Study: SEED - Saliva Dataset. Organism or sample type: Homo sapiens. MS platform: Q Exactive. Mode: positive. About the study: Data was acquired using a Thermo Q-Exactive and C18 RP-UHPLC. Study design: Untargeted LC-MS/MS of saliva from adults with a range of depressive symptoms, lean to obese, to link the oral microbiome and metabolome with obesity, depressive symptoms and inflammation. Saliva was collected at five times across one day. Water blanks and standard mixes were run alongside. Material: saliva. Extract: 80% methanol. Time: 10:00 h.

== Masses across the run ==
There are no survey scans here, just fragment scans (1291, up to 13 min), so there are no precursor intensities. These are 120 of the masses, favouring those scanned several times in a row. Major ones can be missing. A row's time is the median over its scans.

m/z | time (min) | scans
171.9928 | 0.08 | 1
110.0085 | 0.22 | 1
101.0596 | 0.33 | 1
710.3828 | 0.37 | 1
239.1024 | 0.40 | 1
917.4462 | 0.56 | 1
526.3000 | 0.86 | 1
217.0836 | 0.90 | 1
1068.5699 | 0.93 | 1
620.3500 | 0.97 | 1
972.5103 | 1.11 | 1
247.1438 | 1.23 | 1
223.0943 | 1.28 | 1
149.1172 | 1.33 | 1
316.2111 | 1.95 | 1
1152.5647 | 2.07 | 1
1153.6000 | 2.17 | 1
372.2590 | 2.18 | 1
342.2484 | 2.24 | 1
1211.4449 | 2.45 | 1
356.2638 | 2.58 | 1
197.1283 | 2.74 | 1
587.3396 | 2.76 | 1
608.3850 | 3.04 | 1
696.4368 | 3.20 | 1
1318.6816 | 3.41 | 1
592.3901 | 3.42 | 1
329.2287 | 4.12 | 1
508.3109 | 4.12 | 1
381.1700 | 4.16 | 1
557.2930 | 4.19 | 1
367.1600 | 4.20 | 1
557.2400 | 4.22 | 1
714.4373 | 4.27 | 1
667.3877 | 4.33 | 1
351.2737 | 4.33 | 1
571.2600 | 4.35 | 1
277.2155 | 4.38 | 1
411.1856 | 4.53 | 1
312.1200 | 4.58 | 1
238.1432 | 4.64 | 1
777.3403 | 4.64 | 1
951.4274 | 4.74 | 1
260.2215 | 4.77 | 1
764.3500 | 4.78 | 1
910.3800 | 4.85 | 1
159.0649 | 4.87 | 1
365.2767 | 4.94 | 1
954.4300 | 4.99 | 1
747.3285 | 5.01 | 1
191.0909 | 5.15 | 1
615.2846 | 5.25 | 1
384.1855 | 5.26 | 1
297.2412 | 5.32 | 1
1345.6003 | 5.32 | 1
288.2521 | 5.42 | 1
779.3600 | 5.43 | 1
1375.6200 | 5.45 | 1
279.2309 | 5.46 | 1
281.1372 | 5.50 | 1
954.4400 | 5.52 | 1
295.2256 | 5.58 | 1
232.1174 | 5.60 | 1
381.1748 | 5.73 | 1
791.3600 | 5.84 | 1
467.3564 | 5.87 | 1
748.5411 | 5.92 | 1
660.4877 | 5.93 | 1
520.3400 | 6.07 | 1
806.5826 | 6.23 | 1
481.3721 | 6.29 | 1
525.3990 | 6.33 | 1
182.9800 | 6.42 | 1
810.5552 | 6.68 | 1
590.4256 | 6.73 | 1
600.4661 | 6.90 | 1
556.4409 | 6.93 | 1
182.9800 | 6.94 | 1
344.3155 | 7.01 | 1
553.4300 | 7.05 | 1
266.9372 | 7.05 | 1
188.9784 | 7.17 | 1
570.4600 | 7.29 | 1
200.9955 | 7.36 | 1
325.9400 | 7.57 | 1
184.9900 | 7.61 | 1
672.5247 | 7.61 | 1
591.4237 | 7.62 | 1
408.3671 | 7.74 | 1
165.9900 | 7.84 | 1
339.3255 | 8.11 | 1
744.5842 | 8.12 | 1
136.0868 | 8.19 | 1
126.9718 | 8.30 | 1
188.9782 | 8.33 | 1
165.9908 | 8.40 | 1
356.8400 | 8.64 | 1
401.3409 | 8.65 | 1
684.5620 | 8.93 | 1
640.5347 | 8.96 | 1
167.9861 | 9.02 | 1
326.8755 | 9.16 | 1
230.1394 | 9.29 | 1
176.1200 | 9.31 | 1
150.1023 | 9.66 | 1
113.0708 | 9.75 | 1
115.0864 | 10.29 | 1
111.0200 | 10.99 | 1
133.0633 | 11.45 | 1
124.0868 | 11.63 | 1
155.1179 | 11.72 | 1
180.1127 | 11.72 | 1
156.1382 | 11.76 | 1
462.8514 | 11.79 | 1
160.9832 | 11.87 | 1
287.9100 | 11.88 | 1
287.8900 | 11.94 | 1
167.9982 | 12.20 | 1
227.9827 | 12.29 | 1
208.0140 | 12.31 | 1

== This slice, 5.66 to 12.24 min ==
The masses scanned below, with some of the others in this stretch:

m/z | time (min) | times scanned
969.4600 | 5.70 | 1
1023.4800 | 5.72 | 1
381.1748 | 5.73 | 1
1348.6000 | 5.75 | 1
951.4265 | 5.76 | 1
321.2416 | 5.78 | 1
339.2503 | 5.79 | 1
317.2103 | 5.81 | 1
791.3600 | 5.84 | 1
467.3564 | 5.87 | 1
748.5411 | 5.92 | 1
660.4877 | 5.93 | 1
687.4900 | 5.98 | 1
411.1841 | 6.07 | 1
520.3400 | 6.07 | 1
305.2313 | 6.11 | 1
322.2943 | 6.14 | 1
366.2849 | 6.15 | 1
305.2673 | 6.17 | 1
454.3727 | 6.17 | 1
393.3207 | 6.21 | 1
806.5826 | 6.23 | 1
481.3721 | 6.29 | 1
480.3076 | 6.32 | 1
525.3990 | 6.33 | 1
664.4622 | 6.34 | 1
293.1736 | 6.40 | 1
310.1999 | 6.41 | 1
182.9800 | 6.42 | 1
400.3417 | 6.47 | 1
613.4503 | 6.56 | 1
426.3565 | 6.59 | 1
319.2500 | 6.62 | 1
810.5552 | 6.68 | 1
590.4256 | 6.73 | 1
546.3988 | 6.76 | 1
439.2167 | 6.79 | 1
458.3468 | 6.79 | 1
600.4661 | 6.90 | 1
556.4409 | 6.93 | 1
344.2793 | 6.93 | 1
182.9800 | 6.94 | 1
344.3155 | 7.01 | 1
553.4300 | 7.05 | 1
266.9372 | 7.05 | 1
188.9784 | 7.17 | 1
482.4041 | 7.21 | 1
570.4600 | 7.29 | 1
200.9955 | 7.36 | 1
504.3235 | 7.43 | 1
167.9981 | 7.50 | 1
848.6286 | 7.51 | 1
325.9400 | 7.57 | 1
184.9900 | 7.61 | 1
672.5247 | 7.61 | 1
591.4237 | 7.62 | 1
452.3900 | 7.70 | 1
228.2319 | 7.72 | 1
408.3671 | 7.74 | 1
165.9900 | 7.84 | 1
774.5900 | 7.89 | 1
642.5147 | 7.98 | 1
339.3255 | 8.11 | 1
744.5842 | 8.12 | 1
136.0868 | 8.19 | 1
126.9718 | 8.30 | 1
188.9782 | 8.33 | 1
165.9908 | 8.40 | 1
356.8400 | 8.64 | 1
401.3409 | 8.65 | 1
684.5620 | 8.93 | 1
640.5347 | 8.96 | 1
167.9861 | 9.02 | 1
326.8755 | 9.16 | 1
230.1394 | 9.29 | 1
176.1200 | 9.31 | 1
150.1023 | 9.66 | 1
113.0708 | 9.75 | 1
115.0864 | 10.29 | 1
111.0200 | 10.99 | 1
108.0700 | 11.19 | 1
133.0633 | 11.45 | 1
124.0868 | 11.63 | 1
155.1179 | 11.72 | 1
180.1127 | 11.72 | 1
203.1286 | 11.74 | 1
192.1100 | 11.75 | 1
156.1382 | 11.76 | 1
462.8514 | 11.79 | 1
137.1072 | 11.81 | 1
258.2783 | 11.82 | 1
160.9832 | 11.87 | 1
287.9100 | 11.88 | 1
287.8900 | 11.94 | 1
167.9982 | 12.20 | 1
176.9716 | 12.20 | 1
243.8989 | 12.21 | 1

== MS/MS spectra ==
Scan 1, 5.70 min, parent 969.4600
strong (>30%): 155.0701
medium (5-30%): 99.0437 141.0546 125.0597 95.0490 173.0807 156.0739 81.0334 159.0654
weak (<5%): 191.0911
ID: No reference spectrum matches. No confident formula. Low-mass fragments fit 141.0546 C7H9O3+, 125.0597 C7H9O2+, 81.0334 C5H5O+.

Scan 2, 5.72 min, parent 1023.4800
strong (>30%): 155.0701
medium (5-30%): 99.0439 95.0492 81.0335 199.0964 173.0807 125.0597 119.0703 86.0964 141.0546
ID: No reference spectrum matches. No confident formula. Low-mass fragments fit 155.0701 C8H11O3+, 141.0546 C7H9O3+, 125.0597 C7H9O2+, 119.0703 C5H11O3+, 99.0439 C5H7O2+, 95.0492 C6H7O+, 86.0964 C5H12N+, 81.0335 C5H5O+.

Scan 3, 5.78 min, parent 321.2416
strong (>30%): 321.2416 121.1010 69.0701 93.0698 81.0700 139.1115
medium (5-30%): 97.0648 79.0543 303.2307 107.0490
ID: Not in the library, but it fragments like FA 18:4 offset by +44.0262 = +C2H4O. Ion C20H33O3+, neutral C20H32O3. The scaffold is a hypothesis.
Annotated peaks: 321.2416 C20H33O3+ (precursor); 303.2307 C20H31O2+ (loss of H2O); 139.1115 C9H15O+; 121.1010 C9H13+; 97.0648 C6H9O+; 93.0698 C7H9+; 81.0700 C6H9+; 79.0543 C6H7+; 69.0701 C5H9+

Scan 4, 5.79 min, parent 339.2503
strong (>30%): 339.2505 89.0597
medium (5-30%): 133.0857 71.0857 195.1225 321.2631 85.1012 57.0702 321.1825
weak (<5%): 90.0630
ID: Ion C18H36NaO4+, likely [M+Na]+ of C18H36O4; structure open.
Annotated peaks: 339.2505 C18H36NaO4+ (precursor); 85.1012 C6H13+; 71.0857 C5H11+; 57.0702 C4H9+

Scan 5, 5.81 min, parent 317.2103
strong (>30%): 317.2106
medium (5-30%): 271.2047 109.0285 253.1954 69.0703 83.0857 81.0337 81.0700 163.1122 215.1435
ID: The ion is C20H29O3+.
Annotated peaks: 317.2106 C20H29O3+ (precursor); 271.2047 C19H27O+ (loss of CH2O2); 253.1954 C19H25+ (loss of CH2O2 + H2O); 215.1435 C15H19O+; 163.1122 C11H15O+; 109.0285 C6H5O2+; 83.0857 C6H11+; 81.0700 C6H9+; 81.0337 C5H5O+; 69.0703 C5H9+

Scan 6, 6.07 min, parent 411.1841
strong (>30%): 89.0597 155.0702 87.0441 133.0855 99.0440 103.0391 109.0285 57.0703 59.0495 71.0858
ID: Ion formula probably C17H31O11+.
Annotated peaks: 155.0702 C8H11O3+; 133.0855 C6H13O3+; 109.0285 C6H5O2+; 103.0391 C4H7O3+; 99.0440 C5H7O2+; 89.0597 C4H9O2+; 87.0441 C4H7O2+; 71.0858 C5H11+; 59.0495 C3H7O+; 57.0703 C4H9+

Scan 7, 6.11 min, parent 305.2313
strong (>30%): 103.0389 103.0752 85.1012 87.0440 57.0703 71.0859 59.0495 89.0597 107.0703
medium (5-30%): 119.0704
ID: Ion formula probably C16H33O5+.
Possible structures for C16H32O5 [M+H]+ (probability): 2-[2-(2-decoxyethoxy)ethoxy]acetic acid, CCCCCCCCCCOCCOCCOCC(=O)O (in silico) 0.15; none of these 0.85
Annotated peaks: 119.0704 C5H11O3+; 107.0703 C4H11O3+; 103.0752 C5H11O2+; 103.0389 C4H7O3+; 89.0597 C4H9O2+; 87.0440 C4H7O2+; 85.1012 C6H13+; 71.0859 C5H11+; 59.0495 C3H7O+; 57.0703 C4H9+

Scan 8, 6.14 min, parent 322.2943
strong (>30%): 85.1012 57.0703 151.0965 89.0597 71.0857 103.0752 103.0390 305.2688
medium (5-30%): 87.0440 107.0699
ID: [M+NH4]+ of C17H36O4; a weak lead is 2-[2-(2-undecoxyethoxy)ethoxy]ethanol, CCCCCCCCCCCOCCOCCOCCO or something close to it. Class: Organooxygen compounds.
Annotated peaks: 305.2688 C17H37O4+ (loss of NH3); 151.0965 C6H15O4+; 107.0699 C4H11O3+; 103.0752 C5H11O2+; 103.0390 C4H7O3+; 87.0440 C4H7O2+; 85.1012 C6H13+; 71.0857 C5H11+; 57.0703 C4H9+

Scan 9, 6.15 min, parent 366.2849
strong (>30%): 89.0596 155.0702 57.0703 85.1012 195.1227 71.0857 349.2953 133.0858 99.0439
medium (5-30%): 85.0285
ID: Ion C18H40NO6+, likely [M+NH4]+ of C18H36O6; structure open.
Annotated peaks: 195.1227 C8H19O5+; 155.0702 C8H11O3+; 133.0858 C6H13O3+; 99.0439 C5H7O2+; 89.0596 C4H9O2+; 85.1012 C6H13+; 85.0285 C4H5O2+; 71.0857 C5H11+; 57.0703 C4H9+

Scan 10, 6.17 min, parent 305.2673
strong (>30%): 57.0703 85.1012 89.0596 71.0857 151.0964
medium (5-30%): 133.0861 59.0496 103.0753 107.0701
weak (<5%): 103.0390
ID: Elutes with scan 8, and the two masses fit one molecule, C17H36O4, as [M+NH4]+ there and [M+H]+ here. That would make the ion C17H37O4+.
Annotated peaks: 151.0964 C6H15O4+; 107.0701 C4H11O3+; 103.0753 C5H11O2+; 103.0390 C4H7O3+; 85.1012 C6H13+; 71.0857 C5H11+; 59.0496 C3H7O+; 57.0703 C4H9+

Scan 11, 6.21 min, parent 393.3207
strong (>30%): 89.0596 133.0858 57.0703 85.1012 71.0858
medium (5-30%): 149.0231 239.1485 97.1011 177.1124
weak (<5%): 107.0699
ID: The ion is C21H45O6+. Class: Organooxygen compounds.
Annotated peaks: 239.1485 C10H23O6+; 97.1011 C7H13+; 85.1012 C6H13+; 71.0858 C5H11+; 57.0703 C4H9+

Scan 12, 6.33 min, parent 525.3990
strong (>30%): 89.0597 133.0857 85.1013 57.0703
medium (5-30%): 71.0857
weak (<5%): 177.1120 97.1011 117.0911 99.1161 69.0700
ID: Ion C27H57O9+, likely [M+H]+ of C27H56O9; structure open. Class: Organooxygen compounds.
Possible structures for C27H56O9 [M+H]+ (probability): CCCCCCCCCCCOCCOCCOCCOCCOCCOCCOCCOCCO 0.43; none of these 0.57
Annotated peaks: 177.1120 C8H17O4+; 133.0857 C6H13O3+; 117.0911 C6H13O2+; 99.1161 C7H15+; 97.1011 C7H13+; 89.0597 C4H9O2+; 85.1013 C6H13+; 71.0857 C5H11+; 57.0703 C4H9+

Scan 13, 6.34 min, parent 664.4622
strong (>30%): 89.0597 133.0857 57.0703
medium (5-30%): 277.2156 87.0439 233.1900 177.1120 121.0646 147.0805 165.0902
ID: Ion C34H66NO11+, likely [M+NH4]+ of C34H62O11; structure open.
Possible structures for C34H62O11 [M+NH4]+ (probability): Oxtoxynol-10, CC(C)(C)CC(C)(C)c1ccc(OCCOCCOCCOCCOCCOCCOCCOCCOCCOCCO)cc1 0.48; CCCCCCCCc1ccc(OCCOCCOCCOCCOCCOCCOCCOCCOCCOCCO)cc1 0.10; none of these 0.42
Annotated peaks: 277.2156 C18H29O2+; 233.1900 C16H25O+; 177.1120 C8H17O4+; 165.0902 C10H13O2+; 147.0805 C10H11O+; 133.0857 C6H13O3+; 121.0646 C8H9O+; 89.0597 C4H9O2+; 87.0439 C4H7O2+; 57.0703 C4H9+

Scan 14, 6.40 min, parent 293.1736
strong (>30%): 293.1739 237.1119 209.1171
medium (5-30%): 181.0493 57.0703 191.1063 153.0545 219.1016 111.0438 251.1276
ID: The ion is C17H25O4+.
Annotated peaks: 293.1739 C17H25O4+ (precursor); 251.1276 C14H19O4+ (loss of C3H6); 237.1119 C13H17O4+ (loss of C4H8); 219.1016 C13H15O3+ (loss of C4H10O); 209.1171 C12H17O3+ (loss of C5H8O); 191.1063 C12H15O2+; 181.0493 C9H9O4+; 153.0545 C8H9O3+; 111.0438 C6H7O2+; 57.0703 C4H9+

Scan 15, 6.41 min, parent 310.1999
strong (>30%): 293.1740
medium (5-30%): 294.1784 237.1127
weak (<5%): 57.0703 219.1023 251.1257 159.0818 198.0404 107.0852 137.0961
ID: The ion is C17H28NO4+.
Annotated peaks: 293.1740 C17H25O4+ (loss of NH3); 237.1127 C13H17O4+ (loss of C4H11N)

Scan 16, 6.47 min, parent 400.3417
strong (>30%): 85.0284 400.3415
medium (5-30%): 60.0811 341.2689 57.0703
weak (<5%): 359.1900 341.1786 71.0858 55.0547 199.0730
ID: The ion is C23H46NO4+. Class: Fatty Acyls.
Annotated peaks: 400.3415 C23H46NO4+ (precursor); 341.2689 C20H37O4+ (loss of C3H9N); 85.0284 C4H5O2+; 60.0811 C3H10N+; 57.0703 C4H9+

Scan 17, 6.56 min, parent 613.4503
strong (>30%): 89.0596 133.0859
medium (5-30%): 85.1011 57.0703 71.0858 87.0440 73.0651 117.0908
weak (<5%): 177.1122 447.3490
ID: Ion C31H65O11+, likely [M+H]+ of C31H64O11; structure open. Class: Organooxygen compounds.
Possible structures for C31H64O11 [M+H]+ (probability): CCCCCCCCCCCOCCOCCOCCOCCOCCOCCOCCOCCOCCOCCO 0.17; CCCCCCCCCCOCCCOCCOCCOCCOCCOCCOCCOCCOCCOCCO (in silico) 0.06; CCCCCCCCCCOCC(C)OCCOCCOCCOCCOCCOCCOCCOCCOCCO (in silico) 0.03; none of these 0.74
Annotated peaks: 177.1122 C8H17O4+; 133.0859 C6H13O3+; 117.0908 C6H13O2+; 89.0596 C4H9O2+; 87.0440 C4H7O2+; 85.1011 C6H13+; 73.0651 C4H9O+; 71.0858 C5H11+; 57.0703 C4H9+

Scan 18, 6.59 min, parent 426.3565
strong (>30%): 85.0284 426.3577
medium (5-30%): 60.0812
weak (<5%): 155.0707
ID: Lipid: CAR 18:1 (C25H47NO4, [M+H]+).
Annotated peaks: 426.3577 C25H48NO4+ (precursor); 85.0284 C4H5O2+; 60.0812 C3H10N+

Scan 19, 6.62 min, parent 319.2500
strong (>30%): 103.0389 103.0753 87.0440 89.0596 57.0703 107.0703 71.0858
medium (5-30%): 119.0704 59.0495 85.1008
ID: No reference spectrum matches. No confident formula. Low-mass fragments fit 119.0704 C5H11O3+, 107.0703 C4H11O3+, 103.0753 C5H11O2+, 103.0389 C4H7O3+, 89.0596 C4H9O2+, 87.0440 C4H7O2+, 85.1008 C6H13+, 71.0858 C5H11+, 59.0495 C3H7O+, 57.0703 C4H9+. Possible markers: 89.0596 (polyethylene glycol unit).

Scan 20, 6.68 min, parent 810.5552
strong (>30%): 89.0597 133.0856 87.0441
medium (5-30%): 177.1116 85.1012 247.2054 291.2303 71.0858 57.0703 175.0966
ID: Ion C41H80NO14+, likely [M+NH4]+ of C41H76O14; structure open. Class: Phenol ethers.
Possible structures for C41H76O14 [M+NH4]+ (probability): CCCCCCCCCc1ccc(OCCOCCOCCOCCOCCOCCOCCOCCOCCOCCOCCOCCOCCO)cc1 0.46; CCCCCCC(C)(C)c1ccc(OCCOCCOCCOCCOCCOCCOCCOCCOCCOCCOCCOCCOCCO)cc1 0.07; CCC(C)CCC(CC)c1ccc(OCCOCCOCCOCCOCCOCCOCCOCCOCCOCCOCCOCCOCCO)cc1 0.05; CCCCCC(C)(CC)c1ccc(OCCOCCOCCOCCOCCOCCOCCOCCOCCOCCOCCOCCOCCO)cc1 0.04; none of these 0.38
Annotated peaks: 291.2303 C19H31O2+; 247.2054 C17H27O+; 177.1116 C8H17O4+; 175.0966 C8H15O4+; 133.0856 C6H13O3+; 89.0597 C4H9O2+; 87.0441 C4H7O2+; 85.1012 C6H13+; 71.0858 C5H11+; 57.0703 C4H9+

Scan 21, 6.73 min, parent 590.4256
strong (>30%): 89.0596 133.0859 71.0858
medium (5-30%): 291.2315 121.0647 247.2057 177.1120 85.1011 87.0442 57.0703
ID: Ion C31H60NO9+, likely [M+NH4]+ of C31H56O9; structure open. Class: Phenol ethers.
Possible structures for C31H56O9 [M+NH4]+ (probability): CCCCCCCCCc1ccc(OCCOCCOCCOCCOCCOCCOCCOCCO)cc1 0.42; CCCCCCC(C)(C)c1ccc(OCCOCCOCCOCCOCCOCCOCCOCCO)cc1 0.07; CCC(C)CCC(CC)c1ccc(OCCOCCOCCOCCOCCOCCOCCOCCO)cc1 0.03; none of these 0.48
Annotated peaks: 291.2315 C19H31O2+; 247.2057 C17H27O+; 121.0647 C8H9O+; 87.0442 C4H7O2+; 85.1011 C6H13+; 71.0858 C5H11+; 57.0703 C4H9+

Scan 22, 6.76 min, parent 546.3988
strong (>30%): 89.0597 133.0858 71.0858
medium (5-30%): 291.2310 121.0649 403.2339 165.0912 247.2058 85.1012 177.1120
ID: Ion C29H56NO8+, likely [M+NH4]+ of C29H52O8; structure open. Class: Phenol ethers.
Possible structures for C29H52O8 [M+NH4]+ (probability): CCCCCCCCCc1ccc(OCCOCCOCCOCCOCCOCCOCCO)cc1 0.49; CCCCCCC(C)(C)c1ccc(OCCOCCOCCOCCOCCOCCOCCO)cc1 0.06; CCC(C)CCC(CC)c1ccc(OCCOCCOCCOCCOCCOCCOCCO)cc1 0.05; CC(C)CCCCCCc1ccc(OCCOCCOCCOCCOCCOCCOCCO)cc1 0.03; none of these 0.37
Annotated peaks: 403.2339 C20H35O8+; 291.2310 C19H31O2+; 247.2058 C17H27O+; 165.0912 C10H13O2+; 121.0649 C8H9O+; 85.1012 C6H13+; 71.0858 C5H11+

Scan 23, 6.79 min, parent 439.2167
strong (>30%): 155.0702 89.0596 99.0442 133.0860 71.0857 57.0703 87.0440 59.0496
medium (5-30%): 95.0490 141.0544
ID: Ion formula probably C19H35O11+.
Annotated peaks: 155.0702 C8H11O3+; 141.0544 C7H9O3+; 133.0860 C6H13O3+; 99.0442 C5H7O2+; 95.0490 C6H7O+; 89.0596 C4H9O2+; 87.0440 C4H7O2+; 71.0857 C5H11+; 59.0496 C3H7O+; 57.0703 C4H9+

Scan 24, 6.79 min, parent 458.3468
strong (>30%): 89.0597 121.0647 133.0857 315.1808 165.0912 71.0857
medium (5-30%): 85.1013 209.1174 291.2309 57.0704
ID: The ion is C25H48NO6+. Class: Benzene and substituted derivatives.
Annotated peaks: 315.1808 C16H27O6+; 209.1174 C12H17O3+; 165.0912 C10H13O2+; 121.0647 C8H9O+; 85.1013 C6H13+; 71.0857 C5H11+; 57.0704 C4H9+

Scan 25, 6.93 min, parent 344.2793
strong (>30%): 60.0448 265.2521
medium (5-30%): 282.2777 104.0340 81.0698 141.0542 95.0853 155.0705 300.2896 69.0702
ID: Ion formula probably C19H38NO4+.
Annotated peaks: 300.2896 C18H38NO2+ (loss of CO2); 282.2777 C18H36NO+ (loss of CH2O3); 265.2521 C18H33O+ (loss of CH5NO3); 155.0705 C8H11O3+; 141.0542 C7H9O3+; 104.0340 C3H6NO3+; 95.0853 C7H11+; 81.0698 C6H9+; 69.0702 C5H9+; 60.0448 C2H6NO+

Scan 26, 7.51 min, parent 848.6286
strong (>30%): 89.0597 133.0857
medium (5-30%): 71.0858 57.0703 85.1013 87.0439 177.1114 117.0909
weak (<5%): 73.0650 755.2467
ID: Ion C42H90NO15+, likely [M+NH4]+ of C42H86O15; structure open. Class: Organooxygen compounds.
Annotated peaks: 177.1114 C8H17O4+; 133.0857 C6H13O3+; 117.0909 C6H13O2+; 89.0597 C4H9O2+; 87.0439 C4H7O2+; 85.1013 C6H13+; 73.0650 C4H9O+; 71.0858 C5H11+; 57.0703 C4H9+

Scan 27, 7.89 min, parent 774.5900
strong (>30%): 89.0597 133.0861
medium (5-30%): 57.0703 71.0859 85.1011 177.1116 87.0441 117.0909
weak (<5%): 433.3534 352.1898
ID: Ion C39H84NO13+, likely [M+NH4]+ of C39H80O13; structure open. Class: Organooxygen compounds.
Possible structures for C39H80O13 [M+NH4]+ (probability): CCCCCCCCCCCCCCCOCCOCCOCCOCCOCCOCCOCCOCCOCCOCCOCCOCCO 0.49; none of these 0.51
Annotated peaks: 177.1116 C8H17O4+; 133.0861 C6H13O3+; 117.0909 C6H13O2+; 89.0597 C4H9O2+; 87.0441 C4H7O2+; 85.1011 C6H13+; 71.0859 C5H11+; 57.0703 C4H9+

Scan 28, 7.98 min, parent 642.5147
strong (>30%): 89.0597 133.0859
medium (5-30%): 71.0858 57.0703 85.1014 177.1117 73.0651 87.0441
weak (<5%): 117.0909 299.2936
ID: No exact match. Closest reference: Polidocanol, CCCCCCCCCCCCOCCOCCOCCOCCOCCOCCOCCOCCOCCO ([M+NH4]+ 600.4681), shifted by +42.0470 (+C3H6). Formula C33H68O10, [M+NH4]+. Suggests C3H6 more (longer chain). The scaffold is a hypothesis.
Annotated peaks: 299.2936 C19H39O2+; 177.1117 C8H17O4+; 133.0859 C6H13O3+; 117.0909 C6H13O2+; 89.0597 C4H9O2+; 87.0441 C4H7O2+; 85.1014 C6H13+; 73.0651 C4H9O+; 71.0858 C5H11+; 57.0703 C4H9+

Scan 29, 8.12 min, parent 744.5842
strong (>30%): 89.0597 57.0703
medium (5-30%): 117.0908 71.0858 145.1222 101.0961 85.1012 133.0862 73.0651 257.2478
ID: Ion C38H82NO12+, likely [M+NH4]+ of C38H78O12; structure open. Class: Organooxygen compounds.
Possible structures for C38H78O12 [M+NH4]+ (probability): CCCCCCCCCCCCOCCOCCOCCOCCOCCOCCOCCOCCOCCOCCOCCOCCCC 0.48; CCCCCCCCCCCCCCCCOCCOCCOCCOCCOCCOCCOCCOCCOCCOCCOCCO 0.14; none of these 0.38
Annotated peaks: 257.2478 C16H33O2+; 145.1222 C8H17O2+; 133.0862 C6H13O3+; 117.0908 C6H13O2+; 101.0961 C6H13O+; 89.0597 C4H9O2+; 85.1012 C6H13+; 73.0651 C4H9O+; 71.0858 C5H11+; 57.0703 C4H9+

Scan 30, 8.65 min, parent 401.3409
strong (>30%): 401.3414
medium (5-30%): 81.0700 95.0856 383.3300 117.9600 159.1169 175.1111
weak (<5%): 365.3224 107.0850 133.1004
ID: The ion is C27H45O2+. Class: Steroids and steroid derivatives.
Annotated peaks: 401.3414 C27H45O2+ (precursor); 383.3300 C27H43O+ (loss of H2O); 175.1111 C12H15O+; 159.1169 C12H15+; 133.1004 C10H13+; 107.0850 C8H11+; 95.0856 C7H11+; 81.0700 C6H9+

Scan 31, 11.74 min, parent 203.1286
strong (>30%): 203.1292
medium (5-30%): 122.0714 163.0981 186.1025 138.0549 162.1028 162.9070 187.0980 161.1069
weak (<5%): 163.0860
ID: The ion is C11H15N4+.
Annotated peaks: 203.1292 C11H15N4+ (precursor); 187.0980 C10H11N4+ (loss of CH4); 186.1025 C11H12N3+ (loss of NH3); 163.0981 C8H11N4+ (loss of C3H4); 162.1028 C9H12N3+ (loss of C2H3N); 161.1069 C10H13N2+ (loss of CH2N2); 122.0714 C6H8N3+ (loss of C5H7N)

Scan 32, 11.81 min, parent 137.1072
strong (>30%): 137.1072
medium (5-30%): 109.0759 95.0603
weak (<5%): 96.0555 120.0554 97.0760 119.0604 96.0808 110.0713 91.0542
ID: The ion is C8H13N2+.
Possible structures for C8H12N2 [M+H]+ (probability): 2-ethyl-3,5-dimethylpyrazine, CCc1ncc(C)nc1C 0.14; 2,3,5,6-Tetramethylpyrazine, Cc1nc(C)c(C)nc1C 0.06; 3-Ethyl-2,5-dimethylpyrazine, CCc1nc(C)cnc1C 0.06; 2-Isopropyl-5-methylpyrazine, Cc1cnc(C(C)C)cn1 0.04; 5-Ethyl-2,3-dimethylpyrazine, CCc1cnc(C)c(C)n1 0.03; none of these 0.67
Annotated peaks: 137.1072 C8H13N2+ (precursor); 109.0759 C6H9N2+ (loss of C2H4); 97.0760 C5H9N2+ (loss of C3H4); 96.0808 C6H10N+ (loss of C2H3N); 95.0603 C5H7N2+ (loss of C3H6); 91.0542 C7H7+ (loss of CH6N2)

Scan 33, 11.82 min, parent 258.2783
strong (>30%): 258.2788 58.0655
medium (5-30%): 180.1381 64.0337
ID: The ion is C16H36NO+.
Annotated peaks: 258.2788 C16H36NO+ (precursor); 58.0655 C3H8N+

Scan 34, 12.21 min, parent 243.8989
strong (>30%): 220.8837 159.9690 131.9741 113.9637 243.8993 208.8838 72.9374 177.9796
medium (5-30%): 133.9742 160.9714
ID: Reads as inorganic or metal-containing ion.

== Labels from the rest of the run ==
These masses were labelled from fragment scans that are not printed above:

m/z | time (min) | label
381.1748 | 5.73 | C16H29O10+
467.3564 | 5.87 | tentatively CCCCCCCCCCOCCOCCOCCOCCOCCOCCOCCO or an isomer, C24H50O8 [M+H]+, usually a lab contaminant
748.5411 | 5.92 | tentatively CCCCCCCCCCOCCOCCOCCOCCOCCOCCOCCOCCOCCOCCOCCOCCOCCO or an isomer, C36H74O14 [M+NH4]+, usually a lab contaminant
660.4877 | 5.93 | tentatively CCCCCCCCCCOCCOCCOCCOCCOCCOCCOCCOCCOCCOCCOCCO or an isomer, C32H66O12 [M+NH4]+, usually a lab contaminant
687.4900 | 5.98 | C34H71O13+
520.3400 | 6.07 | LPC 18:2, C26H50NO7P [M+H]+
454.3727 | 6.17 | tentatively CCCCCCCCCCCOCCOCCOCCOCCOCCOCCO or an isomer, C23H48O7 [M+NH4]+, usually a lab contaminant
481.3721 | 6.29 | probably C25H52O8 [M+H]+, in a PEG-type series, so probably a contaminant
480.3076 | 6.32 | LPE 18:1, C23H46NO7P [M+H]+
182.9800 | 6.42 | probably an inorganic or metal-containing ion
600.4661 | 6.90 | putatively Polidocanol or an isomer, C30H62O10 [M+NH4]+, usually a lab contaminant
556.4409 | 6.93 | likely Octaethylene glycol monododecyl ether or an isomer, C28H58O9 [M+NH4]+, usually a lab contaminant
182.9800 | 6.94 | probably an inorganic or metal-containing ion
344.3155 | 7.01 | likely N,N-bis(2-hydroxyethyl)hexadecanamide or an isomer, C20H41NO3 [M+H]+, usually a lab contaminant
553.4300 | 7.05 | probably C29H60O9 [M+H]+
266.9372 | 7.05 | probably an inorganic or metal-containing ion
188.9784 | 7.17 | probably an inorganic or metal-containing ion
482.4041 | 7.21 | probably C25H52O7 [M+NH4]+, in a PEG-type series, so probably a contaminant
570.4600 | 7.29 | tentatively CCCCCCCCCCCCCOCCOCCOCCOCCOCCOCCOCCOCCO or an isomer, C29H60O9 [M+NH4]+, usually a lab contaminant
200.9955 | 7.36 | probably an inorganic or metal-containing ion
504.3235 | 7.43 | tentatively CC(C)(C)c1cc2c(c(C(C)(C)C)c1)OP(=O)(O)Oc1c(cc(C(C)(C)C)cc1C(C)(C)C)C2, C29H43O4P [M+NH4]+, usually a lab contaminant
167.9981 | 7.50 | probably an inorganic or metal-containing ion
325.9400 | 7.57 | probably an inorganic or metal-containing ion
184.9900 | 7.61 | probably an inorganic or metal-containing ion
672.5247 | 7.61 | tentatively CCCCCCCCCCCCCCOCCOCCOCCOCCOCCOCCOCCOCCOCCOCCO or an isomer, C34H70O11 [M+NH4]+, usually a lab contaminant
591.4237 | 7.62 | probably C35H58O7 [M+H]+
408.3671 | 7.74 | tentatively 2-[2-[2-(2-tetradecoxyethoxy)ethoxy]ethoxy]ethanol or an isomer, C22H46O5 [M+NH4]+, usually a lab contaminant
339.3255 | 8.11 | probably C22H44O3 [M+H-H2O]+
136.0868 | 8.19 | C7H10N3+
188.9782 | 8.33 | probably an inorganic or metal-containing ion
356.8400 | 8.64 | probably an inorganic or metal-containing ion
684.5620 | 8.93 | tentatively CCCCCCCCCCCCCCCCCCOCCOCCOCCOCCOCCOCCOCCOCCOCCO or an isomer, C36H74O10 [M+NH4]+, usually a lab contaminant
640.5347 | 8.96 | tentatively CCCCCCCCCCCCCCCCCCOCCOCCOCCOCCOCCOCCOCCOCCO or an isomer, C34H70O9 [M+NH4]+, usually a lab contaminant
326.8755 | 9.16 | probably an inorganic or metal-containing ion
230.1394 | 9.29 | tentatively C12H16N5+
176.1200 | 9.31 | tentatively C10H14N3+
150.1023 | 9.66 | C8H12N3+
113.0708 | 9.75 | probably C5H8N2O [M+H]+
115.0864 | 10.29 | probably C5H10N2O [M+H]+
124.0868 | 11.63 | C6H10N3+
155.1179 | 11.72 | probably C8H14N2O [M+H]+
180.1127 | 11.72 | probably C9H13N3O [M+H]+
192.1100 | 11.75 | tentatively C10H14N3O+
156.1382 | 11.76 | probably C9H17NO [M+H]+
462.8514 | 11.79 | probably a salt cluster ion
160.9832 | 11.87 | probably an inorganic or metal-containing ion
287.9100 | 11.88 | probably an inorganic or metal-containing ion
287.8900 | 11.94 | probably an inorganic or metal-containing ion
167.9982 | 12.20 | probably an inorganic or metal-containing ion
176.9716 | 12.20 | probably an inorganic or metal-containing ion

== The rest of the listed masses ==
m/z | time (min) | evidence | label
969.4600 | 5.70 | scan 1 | unlabelled
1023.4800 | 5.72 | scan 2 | unlabelled
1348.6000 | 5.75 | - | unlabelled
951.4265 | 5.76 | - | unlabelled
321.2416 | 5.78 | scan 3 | C20H33O3+
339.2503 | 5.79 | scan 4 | probably C18H36O4 [M+Na]+
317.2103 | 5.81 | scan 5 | C20H29O3+
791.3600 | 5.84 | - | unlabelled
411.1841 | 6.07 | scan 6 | tentatively C17H31O11+
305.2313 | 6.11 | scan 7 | tentatively C16H33O5+
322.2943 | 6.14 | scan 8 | tentatively 2-[2-(2-undecoxyethoxy)ethoxy]ethanol or an isomer, C17H36O4 [M+NH4]+, usually a lab contaminant
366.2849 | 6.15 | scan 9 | probably C18H36O6 [M+NH4]+
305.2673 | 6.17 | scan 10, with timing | probably [M+H]+ of the molecule that gives 322.2943 (tentatively 2-[2-(2-undecoxyethoxy)ethoxy]ethanol or an isomer), usually a lab contaminant
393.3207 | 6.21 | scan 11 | C21H45O6+, in a PEG-type series, so probably a contaminant
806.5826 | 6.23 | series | probably a PEG-type polymer or detergent, one of a series 44.026 Da apart in neutral mass
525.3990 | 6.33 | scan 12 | probably C27H56O9 [M+H]+, in a PEG-type series, so probably a contaminant
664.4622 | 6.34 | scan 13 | probably C34H62O11 [M+NH4]+
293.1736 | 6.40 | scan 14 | C17H25O4+
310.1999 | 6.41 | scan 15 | C17H28NO4+
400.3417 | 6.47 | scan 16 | C23H46NO4+
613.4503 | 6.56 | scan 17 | probably C31H64O11 [M+H]+, in a PEG-type series, so probably a contaminant
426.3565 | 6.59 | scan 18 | CAR 18:1, C25H47NO4 [M+H]+
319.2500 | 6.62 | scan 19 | unlabelled
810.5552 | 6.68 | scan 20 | probably C41H76O14 [M+NH4]+, in a PEG-type series, so probably a contaminant
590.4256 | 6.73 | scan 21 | probably C31H56O9 [M+NH4]+, in a PEG-type series, so probably a contaminant
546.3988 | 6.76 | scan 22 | probably C29H52O8 [M+NH4]+, in a PEG-type series, so probably a contaminant
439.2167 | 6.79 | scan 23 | tentatively C19H35O11+
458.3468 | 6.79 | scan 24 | C25H48NO6+
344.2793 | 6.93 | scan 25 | tentatively C19H38NO4+
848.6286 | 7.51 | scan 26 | probably C42H86O15 [M+NH4]+, in a PEG-type series, so probably a contaminant
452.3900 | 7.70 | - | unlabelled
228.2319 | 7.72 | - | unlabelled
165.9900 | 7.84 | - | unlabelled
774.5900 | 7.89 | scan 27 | probably C39H80O13 [M+NH4]+
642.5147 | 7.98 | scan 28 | probably C33H68O10 [M+NH4]+
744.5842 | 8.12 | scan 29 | probably C38H78O12 [M+NH4]+
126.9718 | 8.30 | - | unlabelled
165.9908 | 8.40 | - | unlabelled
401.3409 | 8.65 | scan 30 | C27H45O2+
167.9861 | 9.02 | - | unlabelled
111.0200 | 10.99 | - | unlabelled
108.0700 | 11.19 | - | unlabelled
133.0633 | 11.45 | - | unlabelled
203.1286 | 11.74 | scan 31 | C11H15N4+
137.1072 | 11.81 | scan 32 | C8H13N2+
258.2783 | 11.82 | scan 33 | C16H36NO+
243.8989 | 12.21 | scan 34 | probably an inorganic or metal-containing ion

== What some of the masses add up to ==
- At 6.14 min, 2 masses probably come from one molecule, tentatively 2-[2-(2-undecoxyethoxy)ethoxy]ethanol or an isomer (C17H36O4), usually a lab contaminant: 322.2943 [M+NH4]+ and 305.2673 [M+H]+.